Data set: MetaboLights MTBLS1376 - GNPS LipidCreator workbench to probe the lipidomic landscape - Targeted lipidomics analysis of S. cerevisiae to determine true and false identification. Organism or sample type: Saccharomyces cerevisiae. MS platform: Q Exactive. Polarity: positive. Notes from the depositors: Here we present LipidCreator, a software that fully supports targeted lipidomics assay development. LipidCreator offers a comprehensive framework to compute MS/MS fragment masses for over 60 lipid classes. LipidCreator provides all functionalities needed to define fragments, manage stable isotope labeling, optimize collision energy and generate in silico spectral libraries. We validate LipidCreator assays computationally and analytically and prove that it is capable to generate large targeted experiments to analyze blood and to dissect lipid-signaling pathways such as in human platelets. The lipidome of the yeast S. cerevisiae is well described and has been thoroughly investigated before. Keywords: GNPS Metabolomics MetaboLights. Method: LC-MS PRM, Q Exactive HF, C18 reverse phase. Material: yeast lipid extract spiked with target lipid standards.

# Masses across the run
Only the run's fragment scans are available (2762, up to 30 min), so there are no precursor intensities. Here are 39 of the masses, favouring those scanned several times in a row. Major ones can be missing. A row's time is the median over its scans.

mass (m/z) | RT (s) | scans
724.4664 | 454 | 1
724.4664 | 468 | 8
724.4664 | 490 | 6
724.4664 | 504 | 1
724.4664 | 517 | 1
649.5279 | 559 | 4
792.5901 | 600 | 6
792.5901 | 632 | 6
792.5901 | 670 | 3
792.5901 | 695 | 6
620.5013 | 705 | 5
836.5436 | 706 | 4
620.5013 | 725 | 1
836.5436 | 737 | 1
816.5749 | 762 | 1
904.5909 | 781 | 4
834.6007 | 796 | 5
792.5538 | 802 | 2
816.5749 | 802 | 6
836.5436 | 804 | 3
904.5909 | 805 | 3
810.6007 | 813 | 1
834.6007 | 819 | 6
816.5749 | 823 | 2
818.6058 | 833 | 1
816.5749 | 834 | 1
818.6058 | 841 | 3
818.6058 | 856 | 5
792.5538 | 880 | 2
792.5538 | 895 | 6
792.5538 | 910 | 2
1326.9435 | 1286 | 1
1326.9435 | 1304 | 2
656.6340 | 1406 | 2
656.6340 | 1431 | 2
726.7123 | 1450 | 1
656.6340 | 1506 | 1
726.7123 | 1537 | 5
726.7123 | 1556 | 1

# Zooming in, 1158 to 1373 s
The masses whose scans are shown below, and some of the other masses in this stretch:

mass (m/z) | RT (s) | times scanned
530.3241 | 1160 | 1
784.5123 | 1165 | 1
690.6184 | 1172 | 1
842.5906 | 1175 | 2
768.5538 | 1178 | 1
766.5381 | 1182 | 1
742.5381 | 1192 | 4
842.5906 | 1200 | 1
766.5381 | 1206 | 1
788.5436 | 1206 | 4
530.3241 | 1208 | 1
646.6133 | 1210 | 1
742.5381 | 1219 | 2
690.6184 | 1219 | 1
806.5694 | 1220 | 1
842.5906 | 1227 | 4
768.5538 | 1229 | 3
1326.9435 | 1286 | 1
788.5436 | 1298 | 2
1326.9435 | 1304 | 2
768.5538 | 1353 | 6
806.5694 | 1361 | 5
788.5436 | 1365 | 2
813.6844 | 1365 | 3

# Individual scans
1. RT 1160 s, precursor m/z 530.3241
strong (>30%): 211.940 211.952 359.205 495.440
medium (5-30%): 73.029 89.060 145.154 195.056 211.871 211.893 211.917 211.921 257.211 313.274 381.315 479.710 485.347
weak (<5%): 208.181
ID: Low-mass fragments fit 89.060 C4H9O2+, 73.029 C3H5O2+.

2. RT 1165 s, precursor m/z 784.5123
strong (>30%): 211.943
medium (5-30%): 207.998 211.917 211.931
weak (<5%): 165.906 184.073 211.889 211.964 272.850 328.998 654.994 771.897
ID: Tentative composition C42H75NO10P+. This spectrum alone may not be enough to confirm it. Much of the strong signal is not assigned to this ion.

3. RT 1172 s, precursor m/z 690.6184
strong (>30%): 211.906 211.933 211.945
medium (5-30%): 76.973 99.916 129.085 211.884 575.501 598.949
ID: Reads as inorganic or metal-containing ion.

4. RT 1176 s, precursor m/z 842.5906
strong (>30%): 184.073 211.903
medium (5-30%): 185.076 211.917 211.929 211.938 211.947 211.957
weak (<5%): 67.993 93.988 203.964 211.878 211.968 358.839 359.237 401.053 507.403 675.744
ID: Likely formula C46H84NO10P ([M+H]+, ion C46H85NO10P+).
Assigned peaks:
- 184.073 C5H15NO4P+

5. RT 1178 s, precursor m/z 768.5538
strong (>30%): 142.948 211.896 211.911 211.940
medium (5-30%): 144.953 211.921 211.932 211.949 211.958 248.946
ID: Tentative composition C43H79NO8P+. This scan alone may not settle the call. Much of the strong signal is not assigned to this ion.

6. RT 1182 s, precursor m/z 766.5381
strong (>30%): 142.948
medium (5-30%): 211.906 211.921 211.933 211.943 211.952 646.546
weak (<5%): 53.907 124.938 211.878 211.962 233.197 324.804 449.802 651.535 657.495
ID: Tentative composition C43H77NO8P+. This scan alone may not settle the call. Much of the strong signal is not assigned to this ion.

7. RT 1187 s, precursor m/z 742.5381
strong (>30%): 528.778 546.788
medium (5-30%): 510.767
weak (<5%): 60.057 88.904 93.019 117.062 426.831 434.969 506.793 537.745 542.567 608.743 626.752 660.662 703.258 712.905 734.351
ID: Tentative composition C41H77NO8P+. This scan alone may not settle the call. Much of the strong signal is not assigned to this ion.

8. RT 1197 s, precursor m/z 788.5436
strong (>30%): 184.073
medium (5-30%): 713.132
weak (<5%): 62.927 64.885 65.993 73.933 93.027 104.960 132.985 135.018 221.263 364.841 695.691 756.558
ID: Likely formula C42H78NO10P ([M+H]+, ion C42H79NO10P+). Class: Glycerophospholipids.
Assigned peaks:
- 184.073 C5H15NO4P+

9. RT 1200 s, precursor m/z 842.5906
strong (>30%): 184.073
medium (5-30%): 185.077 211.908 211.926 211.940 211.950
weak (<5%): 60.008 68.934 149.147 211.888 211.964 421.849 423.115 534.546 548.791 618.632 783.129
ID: Likely formula C46H84NO10P ([M+H]+, ion C46H85NO10P+).
Assigned peaks:
- 184.073 C5H15NO4P+

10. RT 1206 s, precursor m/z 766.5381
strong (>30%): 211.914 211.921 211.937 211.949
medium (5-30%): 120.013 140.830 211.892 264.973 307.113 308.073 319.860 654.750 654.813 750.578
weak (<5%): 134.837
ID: Tentative composition C43H77NO8P+. This spectrum alone may not be enough to confirm it. Much of the strong signal is not assigned to this ion.

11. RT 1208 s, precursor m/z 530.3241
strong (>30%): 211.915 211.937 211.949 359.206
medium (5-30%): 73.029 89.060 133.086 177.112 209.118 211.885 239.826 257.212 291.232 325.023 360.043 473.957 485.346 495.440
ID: Low-mass fragments fit 133.086 C6H13O3+, 89.060 C4H9O2+, 73.029 C3H5O2+.

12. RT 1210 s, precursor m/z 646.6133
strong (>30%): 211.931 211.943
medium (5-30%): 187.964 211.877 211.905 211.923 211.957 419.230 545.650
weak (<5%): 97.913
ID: Reads as inorganic or metal-containing ion. This scan alone may not settle the call.

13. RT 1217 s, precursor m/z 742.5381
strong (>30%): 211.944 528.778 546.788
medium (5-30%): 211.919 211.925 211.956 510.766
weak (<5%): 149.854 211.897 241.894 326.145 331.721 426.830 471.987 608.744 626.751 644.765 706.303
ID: Tentative composition C41H77NO8P+. This spectrum alone may not be enough to confirm it. Much of the strong signal is not assigned to this ion.

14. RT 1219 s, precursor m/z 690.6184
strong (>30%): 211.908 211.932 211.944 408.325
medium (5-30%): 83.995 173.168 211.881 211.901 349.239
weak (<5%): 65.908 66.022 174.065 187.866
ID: Reads as inorganic or metal-containing ion.

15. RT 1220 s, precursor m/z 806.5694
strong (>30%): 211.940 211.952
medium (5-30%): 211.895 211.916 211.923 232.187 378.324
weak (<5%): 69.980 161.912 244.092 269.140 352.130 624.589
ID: Tentative composition C46H81NO8P+. Much of the strong signal is not assigned to this ion.

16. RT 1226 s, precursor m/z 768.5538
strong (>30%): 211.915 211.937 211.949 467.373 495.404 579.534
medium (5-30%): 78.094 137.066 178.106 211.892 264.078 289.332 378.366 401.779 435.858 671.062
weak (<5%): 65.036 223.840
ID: Tentative composition C43H79NO8P+. This scan alone may not settle the call.
Assigned peaks:
- 264.078 C13H15NO3P+
- 467.373 C28H51O5+
- 495.404 C30H55O5+
- 579.534 C37H71O4+

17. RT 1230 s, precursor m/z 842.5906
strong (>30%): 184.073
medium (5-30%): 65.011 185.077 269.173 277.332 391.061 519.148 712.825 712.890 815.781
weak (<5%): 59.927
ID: Tentative composition C46H85NO10P+.
Assigned peaks:
- 184.073 C5H15NO4P+

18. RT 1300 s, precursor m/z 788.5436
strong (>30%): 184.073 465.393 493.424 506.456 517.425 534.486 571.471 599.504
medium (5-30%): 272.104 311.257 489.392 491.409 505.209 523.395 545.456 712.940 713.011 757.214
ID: Lipid: PG 36:4 (C42H75O10P, [M+NH4]+).
Assigned peaks:
- 272.104 C12H19NO4P+
- 465.393 C29H53O4+
- 491.409 C31H55O4+
- 493.424 C31H57O4+
- 517.425 C33H57O4+
- 545.456 C35H61O4+
- 571.471 C37H63O4+
- 599.504 C39H67O4+

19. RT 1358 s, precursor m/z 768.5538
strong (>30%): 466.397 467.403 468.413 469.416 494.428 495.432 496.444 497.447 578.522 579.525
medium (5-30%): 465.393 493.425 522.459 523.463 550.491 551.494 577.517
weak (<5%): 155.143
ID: Tentatively the lipid PA 40:5 (C43H75O8P, [M+NH4]+).

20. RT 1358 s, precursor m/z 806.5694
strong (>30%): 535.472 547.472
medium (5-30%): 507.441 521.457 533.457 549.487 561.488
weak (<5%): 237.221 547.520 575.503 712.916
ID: Tentative composition C46H81NO8P+. This scan alone may not settle the call.
Assigned peaks:
- 507.441 C32H59O4+
- 521.457 C33H61O4+
- 533.457 C34H61O4+
- 535.472 C34H63O4+
- 547.472 C35H63O4+
- 549.487 C35H65O4+
- 561.488 C36H65O4+

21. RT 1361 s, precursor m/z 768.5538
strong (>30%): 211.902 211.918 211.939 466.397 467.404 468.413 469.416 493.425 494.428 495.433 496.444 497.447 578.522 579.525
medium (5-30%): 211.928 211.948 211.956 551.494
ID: Tentatively the lipid PA 40:5 (C43H75O8P, [M+NH4]+).

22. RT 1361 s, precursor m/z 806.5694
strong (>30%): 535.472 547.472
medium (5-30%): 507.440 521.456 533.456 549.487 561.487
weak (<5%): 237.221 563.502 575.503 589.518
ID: Tentative composition C46H81NO8P+. This scan alone may not settle the call.
Assigned peaks:
- 507.440 C32H59O4+
- 521.456 C33H61O4+
- 533.456 C34H61O4+
- 535.472 C34H63O4+
- 547.472 C35H63O4+
- 549.487 C35H65O4+
- 561.487 C36H65O4+

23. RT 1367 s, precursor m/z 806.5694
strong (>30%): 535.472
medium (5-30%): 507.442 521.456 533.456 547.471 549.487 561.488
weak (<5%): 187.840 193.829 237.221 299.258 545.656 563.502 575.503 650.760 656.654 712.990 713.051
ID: Tentative composition C46H81NO8P+. This scan alone may not settle the call.
Assigned peaks:
- 507.442 C32H59O4+
- 521.456 C33H61O4+
- 533.456 C34H61O4+
- 535.472 C34H63O4+
- 547.471 C35H63O4+
- 549.487 C35H65O4+
- 561.488 C36H65O4+

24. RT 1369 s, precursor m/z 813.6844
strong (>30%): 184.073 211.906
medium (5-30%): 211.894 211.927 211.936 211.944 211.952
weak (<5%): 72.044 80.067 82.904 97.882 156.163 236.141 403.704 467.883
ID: Composition C47H94N2O6P+; not identified further. Much of the strong signal is not assigned to this ion.

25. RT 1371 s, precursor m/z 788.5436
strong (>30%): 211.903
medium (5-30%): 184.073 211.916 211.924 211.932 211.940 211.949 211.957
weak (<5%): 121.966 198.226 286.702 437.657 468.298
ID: Tentative composition C42H79NO10P+. This spectrum alone may not be enough to confirm it. Much of the strong signal is not assigned to this ion.

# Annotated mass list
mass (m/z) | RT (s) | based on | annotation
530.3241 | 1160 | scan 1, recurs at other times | unknown (perhaps background, or a peak's tail)
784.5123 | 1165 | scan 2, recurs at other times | tentatively C42H75NO10P+ (the spectrum may be mixed) (perhaps background, or a peak's tail)
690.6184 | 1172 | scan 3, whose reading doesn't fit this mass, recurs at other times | unknown (perhaps background, or a peak's tail)
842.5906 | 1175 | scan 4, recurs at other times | probably C46H84NO10P [M+H]+ (perhaps background, or a peak's tail)
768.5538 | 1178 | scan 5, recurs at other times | tentatively C43H79NO8P+ (the spectrum may be mixed) (perhaps background, or a peak's tail)
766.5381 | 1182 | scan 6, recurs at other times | tentatively C43H77NO8P+ (the spectrum may be mixed) (perhaps background, or a peak's tail)
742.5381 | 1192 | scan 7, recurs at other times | tentatively C41H77NO8P+ (the spectrum may be mixed) (perhaps background, or a peak's tail)
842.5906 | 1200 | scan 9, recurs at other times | probably C46H84NO10P [M+H]+ (perhaps background, or a peak's tail)
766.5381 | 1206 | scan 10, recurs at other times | tentatively C43H77NO8P+ (the spectrum may be mixed) (perhaps background, or a peak's tail)
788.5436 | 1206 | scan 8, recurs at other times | probably C42H78NO10P [M+H]+ (perhaps background, or a peak's tail)
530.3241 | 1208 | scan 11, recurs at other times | unknown (perhaps background, or a peak's tail)
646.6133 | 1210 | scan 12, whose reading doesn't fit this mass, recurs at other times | unknown (perhaps background, or a peak's tail)
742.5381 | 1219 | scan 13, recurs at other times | tentatively C41H77NO8P+ (the spectrum may be mixed) (perhaps background, or a peak's tail)
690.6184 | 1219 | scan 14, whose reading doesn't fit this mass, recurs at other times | unknown (perhaps background, or a peak's tail)
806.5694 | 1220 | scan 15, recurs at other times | tentatively C46H81NO8P+ (the spectrum may be mixed) (perhaps background, or a peak's tail)
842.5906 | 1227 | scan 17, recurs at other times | tentatively C46H85NO10P+ (perhaps background, or a peak's tail)
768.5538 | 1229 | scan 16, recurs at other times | tentatively C43H79NO8P+ (perhaps background, or a peak's tail)
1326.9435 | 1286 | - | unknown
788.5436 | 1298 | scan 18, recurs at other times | PG 36:4 or its isomer BMP, C42H75O10P [M+NH4]+ (perhaps background, or a peak's tail)
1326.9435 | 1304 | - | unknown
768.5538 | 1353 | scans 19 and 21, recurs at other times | tentatively PA 40:5, C43H75O8P [M+NH4]+ (perhaps background, or a peak's tail)
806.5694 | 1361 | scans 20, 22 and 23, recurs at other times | tentatively C46H81NO8P+ (perhaps background, or a peak's tail)
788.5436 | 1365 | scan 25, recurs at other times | tentatively C42H79NO10P+ (the spectrum may be mixed) (perhaps background, or a peak's tail)
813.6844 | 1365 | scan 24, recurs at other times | probably C47H94N2O6P+ (the spectrum may be mixed) (perhaps background, or a peak's tail)